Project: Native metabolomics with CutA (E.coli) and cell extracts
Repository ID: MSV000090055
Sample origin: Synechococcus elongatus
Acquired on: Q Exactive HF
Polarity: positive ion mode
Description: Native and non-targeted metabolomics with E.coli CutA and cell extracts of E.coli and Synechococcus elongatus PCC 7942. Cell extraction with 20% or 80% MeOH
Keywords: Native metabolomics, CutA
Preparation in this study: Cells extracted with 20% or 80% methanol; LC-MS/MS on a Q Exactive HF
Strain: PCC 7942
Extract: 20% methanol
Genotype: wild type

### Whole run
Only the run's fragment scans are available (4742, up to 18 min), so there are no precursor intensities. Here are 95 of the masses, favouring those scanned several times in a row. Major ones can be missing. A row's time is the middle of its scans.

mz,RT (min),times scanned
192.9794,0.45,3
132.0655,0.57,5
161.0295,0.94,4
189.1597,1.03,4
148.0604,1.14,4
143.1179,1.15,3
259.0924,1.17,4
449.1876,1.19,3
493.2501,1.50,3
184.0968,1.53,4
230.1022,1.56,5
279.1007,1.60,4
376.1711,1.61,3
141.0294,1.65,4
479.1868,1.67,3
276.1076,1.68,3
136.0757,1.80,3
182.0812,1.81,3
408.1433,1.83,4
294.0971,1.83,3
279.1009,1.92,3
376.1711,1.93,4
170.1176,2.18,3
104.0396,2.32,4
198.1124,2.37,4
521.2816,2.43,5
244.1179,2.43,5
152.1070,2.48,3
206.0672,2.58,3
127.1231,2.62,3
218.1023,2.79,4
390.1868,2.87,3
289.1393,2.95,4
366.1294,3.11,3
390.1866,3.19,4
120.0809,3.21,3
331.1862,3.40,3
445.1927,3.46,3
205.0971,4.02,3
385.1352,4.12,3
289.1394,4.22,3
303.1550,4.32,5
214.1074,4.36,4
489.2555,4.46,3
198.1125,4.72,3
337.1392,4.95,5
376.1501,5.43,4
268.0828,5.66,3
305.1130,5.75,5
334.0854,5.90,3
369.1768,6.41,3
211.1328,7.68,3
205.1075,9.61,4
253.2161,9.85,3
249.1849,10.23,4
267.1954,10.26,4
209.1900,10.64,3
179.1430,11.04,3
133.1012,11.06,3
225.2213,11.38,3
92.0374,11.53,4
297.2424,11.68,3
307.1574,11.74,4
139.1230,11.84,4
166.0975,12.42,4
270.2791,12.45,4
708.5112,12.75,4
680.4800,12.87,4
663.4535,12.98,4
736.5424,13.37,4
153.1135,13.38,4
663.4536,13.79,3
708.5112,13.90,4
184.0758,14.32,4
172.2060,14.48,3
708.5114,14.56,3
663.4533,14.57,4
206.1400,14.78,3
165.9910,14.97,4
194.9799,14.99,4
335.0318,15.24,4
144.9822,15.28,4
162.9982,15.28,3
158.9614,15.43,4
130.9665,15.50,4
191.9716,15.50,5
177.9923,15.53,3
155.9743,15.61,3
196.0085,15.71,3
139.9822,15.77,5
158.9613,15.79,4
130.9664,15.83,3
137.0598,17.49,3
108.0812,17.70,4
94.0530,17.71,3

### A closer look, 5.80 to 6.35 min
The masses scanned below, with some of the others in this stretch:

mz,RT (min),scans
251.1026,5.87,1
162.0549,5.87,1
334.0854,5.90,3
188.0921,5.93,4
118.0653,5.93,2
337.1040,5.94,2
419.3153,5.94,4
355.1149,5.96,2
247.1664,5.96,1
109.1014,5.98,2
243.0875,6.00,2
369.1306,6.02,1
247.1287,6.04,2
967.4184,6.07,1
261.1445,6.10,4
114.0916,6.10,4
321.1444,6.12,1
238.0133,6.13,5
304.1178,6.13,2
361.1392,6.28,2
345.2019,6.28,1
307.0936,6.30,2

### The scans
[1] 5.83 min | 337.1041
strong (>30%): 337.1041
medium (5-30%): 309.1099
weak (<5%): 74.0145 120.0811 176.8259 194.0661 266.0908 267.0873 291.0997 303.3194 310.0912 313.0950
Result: Precursor loses CO to 309.1099, CH2O2 to 291.0997. Tentative formulas, best first: C16H21N2O2S2+, score 0.51. The first would be C16H20N2O2S2 as [M+H]+. Assuming C16H21N2O2S2+: peaks explained: 309.1099 C15H21N2OS2+, 291.0997 C15H19N2S2+, 267.0873 C14H19OS2+, 194.0661 C7H16NOS2+, 120.0811 C8H10N+.

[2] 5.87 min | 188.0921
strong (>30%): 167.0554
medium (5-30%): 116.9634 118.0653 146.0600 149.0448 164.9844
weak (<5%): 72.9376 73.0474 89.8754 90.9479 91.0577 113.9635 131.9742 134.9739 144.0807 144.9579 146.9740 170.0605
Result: Likely siloxane background ion.

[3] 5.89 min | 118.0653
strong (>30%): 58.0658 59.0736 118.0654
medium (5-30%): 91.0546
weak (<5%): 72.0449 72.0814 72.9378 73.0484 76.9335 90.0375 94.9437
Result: The ion is C8H8N+. A better scan would help confirm this.

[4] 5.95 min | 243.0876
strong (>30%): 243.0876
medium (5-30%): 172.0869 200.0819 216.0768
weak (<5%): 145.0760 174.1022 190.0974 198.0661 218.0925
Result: Neutral formula C12H10N4O2 ([M+H]+); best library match lumichrome, SMILES c1(C)cc2nc3c(O)nc(O)nc3nc2cc1C. Compound class: Organoheterocyclic compounds > Pteridines and derivatives.
Fragment ions: 172.0869 = C10H10N3+; 198.0661 = C11H8N3O+; 200.0819 = C11H10N3O+; 216.0768 = C11H10N3O2+; 243.0876 = precursor

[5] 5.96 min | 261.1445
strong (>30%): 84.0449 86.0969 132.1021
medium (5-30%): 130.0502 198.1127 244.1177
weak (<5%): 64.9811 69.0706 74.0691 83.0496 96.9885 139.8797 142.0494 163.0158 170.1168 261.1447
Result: Tentatively 2-[[(4S)-4-amino-4-carboxybutanoyl]amino]hexanoic acid, CCCCC(NC(=O)CCC(N)C(=O)O)C(=O)O or a related isomer (C11H20N2O5, [M+H]+). Likely class: Carboxylic acids and derivatives.
Fragment ions: 84.0449 = C4H6NO+; 86.0969 = C5H12N+; 130.0502 = C5H8NO3+; 132.1021 = C6H14NO2+; 198.1127 = C10H16NO3+; 244.1177 = C11H18NO5+; 261.1447 = precursor

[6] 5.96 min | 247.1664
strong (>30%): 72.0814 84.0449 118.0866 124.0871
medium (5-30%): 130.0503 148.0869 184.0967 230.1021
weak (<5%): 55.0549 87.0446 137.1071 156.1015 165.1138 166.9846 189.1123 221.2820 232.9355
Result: Best ion formula, uncertain: C12H19N6+. This spectrum alone may not be enough to confirm it.
Fragment ions: 72.0814 = C4H10N+; 124.0871 = C6H10N3+; 148.0869 = C8H10N3+; 165.1138 = C8H13N4+

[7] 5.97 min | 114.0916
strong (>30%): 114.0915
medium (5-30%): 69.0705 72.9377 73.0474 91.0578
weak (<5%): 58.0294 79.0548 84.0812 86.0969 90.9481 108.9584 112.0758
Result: C6H12NO+; most likely C6H11NO as [M+H]+. No structure assigned.

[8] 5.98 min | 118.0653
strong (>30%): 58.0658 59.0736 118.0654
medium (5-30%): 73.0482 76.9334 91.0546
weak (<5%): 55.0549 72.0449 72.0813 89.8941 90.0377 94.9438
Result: The ion is C8H8N+.

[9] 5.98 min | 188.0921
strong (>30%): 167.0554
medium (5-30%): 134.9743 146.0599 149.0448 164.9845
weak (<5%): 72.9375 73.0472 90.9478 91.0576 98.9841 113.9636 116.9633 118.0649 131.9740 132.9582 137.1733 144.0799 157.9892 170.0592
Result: Likely siloxane background ion.

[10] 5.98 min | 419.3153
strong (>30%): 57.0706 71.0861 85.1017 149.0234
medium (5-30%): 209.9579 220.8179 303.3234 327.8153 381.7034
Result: Fragments with one fitting formula: 85.1017 C6H13+, 71.0861 C5H11+.

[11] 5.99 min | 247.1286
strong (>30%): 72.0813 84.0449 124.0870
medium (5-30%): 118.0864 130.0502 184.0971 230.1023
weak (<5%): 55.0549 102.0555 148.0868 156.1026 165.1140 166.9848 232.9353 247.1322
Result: C10H19N2O5+; most likely C10H18N2O5 as [M+H]+. No structure assigned. Likely class: Carboxylic acids and derivatives.
Ranked candidates for C10H18N2O5 [M+H]+: gamma-glutamylvaline, CC(C)C(NC(=O)CCC(N)C(=O)O)C(=O)O, p=0.28; 2-amino-5-[[(1S)-1-carboxybutyl]amino]-5-oxopentanoic acid, CCCC(NC(=O)CCC(N)C(=O)O)C(=O)O, p=0.08; H-glu-val-oh, CC(C)C(NC(=O)C(N)CCC(=O)O)C(=O)O, p=0.04; none of these, p=0.60
Fragment ions: 72.0813 = C4H10N+; 84.0449 = C4H6NO+; 118.0864 = C5H12NO2+; 130.0502 = C5H8NO3+; 184.0971 = C9H14NO3+; 230.1023 = C10H16NO5+

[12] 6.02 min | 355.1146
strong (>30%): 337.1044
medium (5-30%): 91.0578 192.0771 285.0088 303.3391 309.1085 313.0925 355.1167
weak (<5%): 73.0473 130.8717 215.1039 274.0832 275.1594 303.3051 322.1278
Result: Precursor loses H2O to 337.1044, CH2O2 to 309.1085. Tentative formulas, best first: C16H23N2O3S2+, score 0.60. The first would be C16H22N2O3S2 as [M+H]+. Assuming C16H23N2O3S2+: fragment formulas: 337.1044 C16H21N2O2S2+, 313.0925 C15H21O3S2+, 309.1085 C15H21N2OS2+, 91.0578 C4H11S+.

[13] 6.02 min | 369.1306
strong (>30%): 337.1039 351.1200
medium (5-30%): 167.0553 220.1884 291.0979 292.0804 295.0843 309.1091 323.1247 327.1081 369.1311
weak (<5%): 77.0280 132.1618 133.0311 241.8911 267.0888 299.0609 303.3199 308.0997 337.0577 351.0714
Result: Precursor loses H2O to 351.1200, CH4O to 337.1039, C2H4O2 to 309.1091.

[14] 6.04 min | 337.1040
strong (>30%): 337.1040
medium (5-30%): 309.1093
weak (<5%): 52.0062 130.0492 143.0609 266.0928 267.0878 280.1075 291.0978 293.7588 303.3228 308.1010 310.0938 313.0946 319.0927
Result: Precursor loses HCN to 310.0938, CO to 309.1093, CH2O2 to 291.0978. Tentative formulas, best first: C16H21N2O2S2+, score 0.52; C15H17N2O7+, score 0.36; C16H13N6O3+, score 0.12. The first would be C16H20N2O2S2 as [M+H]+. Assuming C16H21N2O2S2+: fragment formulas: 310.0938 C15H20NO2S2+, 309.1093 C15H21N2OS2+, 267.0878 C14H19OS2+, 143.0609 C9H7N2+.

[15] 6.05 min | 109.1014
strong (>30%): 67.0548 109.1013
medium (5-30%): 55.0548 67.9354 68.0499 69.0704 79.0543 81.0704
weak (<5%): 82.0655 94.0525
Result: The ion is C8H13+.
Fragment ions: 55.0548 = C4H7+; 67.0548 = C5H7+; 69.0704 = C5H9+; 79.0543 = C6H7+; 81.0704 = C6H9+; 109.1013 = precursor

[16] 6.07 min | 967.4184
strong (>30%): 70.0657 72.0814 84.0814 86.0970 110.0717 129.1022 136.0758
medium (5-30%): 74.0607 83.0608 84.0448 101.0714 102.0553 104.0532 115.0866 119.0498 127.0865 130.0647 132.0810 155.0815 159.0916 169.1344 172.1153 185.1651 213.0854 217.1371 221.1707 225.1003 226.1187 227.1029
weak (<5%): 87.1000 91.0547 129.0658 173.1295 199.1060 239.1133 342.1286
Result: Fragments with one fitting formula: 159.0916 C10H11N2+, 155.0815 C7H11N2O2+, 136.0758 C8H10NO+, 132.0810 C9H10N+, 129.1022 C6H13N2O+, 127.0865 C6H11N2O+, 115.0866 C5H11N2O+, 110.0717 C5H8N3+, 102.0553 C4H8NO2+, 101.0714 C4H9N2O+, 86.0970 C5H12N+, 84.0814 C5H10N+, 84.0448 C4H6NO+, 83.0608 C4H7N2+. Commonly read as 159.0916 (tryptophan immonium), 136.0758 (tyrosine immonium), 110.0717 (histidine immonium), though other structures fit.

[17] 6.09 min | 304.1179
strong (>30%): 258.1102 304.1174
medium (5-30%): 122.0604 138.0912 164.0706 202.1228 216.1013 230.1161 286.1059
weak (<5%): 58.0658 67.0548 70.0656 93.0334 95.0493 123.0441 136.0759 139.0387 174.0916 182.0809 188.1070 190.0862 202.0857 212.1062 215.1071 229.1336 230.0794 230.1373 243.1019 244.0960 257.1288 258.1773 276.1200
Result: C16H18NO5+; most likely C16H17NO5 as [M+H]+. No structure assigned.

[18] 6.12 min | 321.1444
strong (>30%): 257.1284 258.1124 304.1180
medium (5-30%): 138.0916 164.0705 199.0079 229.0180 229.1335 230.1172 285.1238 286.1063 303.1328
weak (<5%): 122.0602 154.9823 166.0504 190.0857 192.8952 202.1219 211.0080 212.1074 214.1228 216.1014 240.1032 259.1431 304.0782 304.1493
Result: Elutes with scan 17, and the two masses fit one molecule, C16H17NO5, as [M+H]+ there and [M+NH4]+ here. The ion is then C16H21N2O5+.
Fragment ions: 138.0916 = C8H12NO+; 164.0705 = C9H10NO2+; 229.1335 = C14H17N2O+; 230.1172 = C14H16NO2+; 257.1284 = C15H17N2O2+; 258.1124 = C15H16NO3+; 285.1238 = C16H17N2O3+; 304.1180 = C16H18NO5+

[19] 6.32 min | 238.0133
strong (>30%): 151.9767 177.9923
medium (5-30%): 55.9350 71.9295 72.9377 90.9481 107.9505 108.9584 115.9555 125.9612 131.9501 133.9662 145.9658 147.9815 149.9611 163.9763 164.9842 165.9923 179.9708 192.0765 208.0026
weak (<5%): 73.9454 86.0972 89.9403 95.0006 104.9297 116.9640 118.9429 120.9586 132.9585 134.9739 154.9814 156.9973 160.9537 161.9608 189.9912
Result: Likely inorganic or metal-containing ion.

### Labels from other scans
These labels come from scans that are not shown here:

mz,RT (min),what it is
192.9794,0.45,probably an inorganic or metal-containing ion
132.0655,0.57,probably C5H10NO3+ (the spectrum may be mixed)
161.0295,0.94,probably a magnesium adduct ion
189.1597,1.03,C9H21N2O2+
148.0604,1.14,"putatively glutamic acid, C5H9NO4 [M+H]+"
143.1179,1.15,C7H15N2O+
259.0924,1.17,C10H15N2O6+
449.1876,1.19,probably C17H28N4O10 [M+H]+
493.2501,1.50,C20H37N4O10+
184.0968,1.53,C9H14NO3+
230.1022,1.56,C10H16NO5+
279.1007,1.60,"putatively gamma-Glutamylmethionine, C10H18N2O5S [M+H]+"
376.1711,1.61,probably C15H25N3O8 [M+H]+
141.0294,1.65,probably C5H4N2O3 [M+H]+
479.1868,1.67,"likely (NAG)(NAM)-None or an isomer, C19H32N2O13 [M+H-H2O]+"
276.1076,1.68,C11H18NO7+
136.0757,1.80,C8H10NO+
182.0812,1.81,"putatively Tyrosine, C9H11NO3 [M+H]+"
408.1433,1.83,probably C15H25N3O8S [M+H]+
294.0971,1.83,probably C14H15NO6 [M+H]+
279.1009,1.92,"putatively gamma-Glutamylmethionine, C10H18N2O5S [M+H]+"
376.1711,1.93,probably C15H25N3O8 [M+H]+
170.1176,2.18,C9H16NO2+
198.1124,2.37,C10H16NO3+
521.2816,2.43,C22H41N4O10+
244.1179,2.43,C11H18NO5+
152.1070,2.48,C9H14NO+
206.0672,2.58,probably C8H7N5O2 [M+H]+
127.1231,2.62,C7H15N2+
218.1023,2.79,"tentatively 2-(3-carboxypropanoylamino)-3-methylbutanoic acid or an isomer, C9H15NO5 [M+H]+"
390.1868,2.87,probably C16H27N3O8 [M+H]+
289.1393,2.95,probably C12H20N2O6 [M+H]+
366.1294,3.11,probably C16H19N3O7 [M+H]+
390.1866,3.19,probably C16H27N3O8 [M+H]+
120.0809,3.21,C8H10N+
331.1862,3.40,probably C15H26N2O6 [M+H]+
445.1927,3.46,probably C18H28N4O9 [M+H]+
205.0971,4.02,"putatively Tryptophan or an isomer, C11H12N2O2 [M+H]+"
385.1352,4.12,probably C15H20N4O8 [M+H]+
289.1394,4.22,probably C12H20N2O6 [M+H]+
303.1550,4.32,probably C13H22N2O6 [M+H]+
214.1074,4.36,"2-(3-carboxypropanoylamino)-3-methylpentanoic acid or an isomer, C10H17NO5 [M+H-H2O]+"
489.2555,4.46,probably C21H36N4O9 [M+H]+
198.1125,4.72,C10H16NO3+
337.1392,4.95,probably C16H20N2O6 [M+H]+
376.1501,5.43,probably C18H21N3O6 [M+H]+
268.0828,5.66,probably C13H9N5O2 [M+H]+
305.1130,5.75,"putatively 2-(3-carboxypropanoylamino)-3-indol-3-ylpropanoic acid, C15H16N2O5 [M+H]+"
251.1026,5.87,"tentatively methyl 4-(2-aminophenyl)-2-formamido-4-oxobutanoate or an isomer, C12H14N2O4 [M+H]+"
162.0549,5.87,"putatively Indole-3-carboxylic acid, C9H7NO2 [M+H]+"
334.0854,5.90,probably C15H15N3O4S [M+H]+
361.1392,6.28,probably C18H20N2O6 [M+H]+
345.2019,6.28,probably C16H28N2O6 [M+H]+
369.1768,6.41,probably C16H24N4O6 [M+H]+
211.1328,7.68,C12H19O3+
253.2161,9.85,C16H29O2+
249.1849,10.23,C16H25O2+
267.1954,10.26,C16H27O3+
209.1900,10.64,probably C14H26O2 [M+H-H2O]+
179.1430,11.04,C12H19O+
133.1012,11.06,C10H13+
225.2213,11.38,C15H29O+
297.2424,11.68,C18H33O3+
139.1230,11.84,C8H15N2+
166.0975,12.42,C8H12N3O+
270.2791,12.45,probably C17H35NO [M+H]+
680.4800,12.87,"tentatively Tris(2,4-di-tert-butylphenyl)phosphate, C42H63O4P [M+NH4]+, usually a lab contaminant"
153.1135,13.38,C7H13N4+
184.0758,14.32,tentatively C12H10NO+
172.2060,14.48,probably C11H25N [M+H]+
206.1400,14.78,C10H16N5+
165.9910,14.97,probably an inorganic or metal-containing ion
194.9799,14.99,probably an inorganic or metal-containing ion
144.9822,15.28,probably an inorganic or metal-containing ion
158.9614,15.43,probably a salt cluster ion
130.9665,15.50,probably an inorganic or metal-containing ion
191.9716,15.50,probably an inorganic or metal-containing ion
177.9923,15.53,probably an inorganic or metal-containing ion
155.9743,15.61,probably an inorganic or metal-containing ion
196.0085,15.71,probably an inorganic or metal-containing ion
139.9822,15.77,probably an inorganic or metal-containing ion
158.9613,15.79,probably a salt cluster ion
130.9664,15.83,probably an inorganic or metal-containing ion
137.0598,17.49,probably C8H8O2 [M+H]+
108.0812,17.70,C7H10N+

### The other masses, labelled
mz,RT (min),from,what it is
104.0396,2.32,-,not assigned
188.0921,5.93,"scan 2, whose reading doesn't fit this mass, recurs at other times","not assigned (perhaps background, or a peak's tail)"
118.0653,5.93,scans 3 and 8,probably C8H8N+
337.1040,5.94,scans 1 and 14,not assigned
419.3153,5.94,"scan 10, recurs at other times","not assigned (perhaps background, or a peak's tail)"
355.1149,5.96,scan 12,not assigned
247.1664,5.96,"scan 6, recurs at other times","tentatively C12H19N6+ (perhaps background, or a peak's tail)"
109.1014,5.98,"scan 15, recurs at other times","C8H13+ (perhaps background, or a peak's tail)"
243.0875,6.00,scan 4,"putatively lumichrome, C12H10N4O2 [M+H]+"
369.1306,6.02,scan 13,not assigned
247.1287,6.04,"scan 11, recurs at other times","probably C10H18N2O5 [M+H]+ (perhaps background, or a peak's tail)"
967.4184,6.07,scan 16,not assigned
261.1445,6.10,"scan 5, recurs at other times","tentatively 2-[[(4S)-4-amino-4-carboxybutanoyl]amino]hexanoic acid or an isomer, C11H20N2O5 [M+H]+ (perhaps background, or a peak's tail)"
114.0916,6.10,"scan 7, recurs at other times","probably C6H11NO [M+H]+ (perhaps background, or a peak's tail)"
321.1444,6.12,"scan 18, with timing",probably [M+NH4]+ of the molecule that gives 304.1178 (C16H17NO5)
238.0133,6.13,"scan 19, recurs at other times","probably an inorganic or metal-containing ion (perhaps background, or a peak's tail)"
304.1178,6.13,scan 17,probably C16H17NO5 [M+H]+
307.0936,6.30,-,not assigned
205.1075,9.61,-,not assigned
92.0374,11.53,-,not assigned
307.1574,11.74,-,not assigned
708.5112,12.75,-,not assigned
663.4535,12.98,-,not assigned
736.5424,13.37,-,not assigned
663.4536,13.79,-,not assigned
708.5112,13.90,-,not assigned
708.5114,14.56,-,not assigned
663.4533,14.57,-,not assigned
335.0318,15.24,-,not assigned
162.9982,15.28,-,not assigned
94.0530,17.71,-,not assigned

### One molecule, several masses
- At 6.13 min, 2 masses probably come from one molecule, C16H17NO5: 304.1178 [M+H]+ and 321.1444 [M+NH4]+.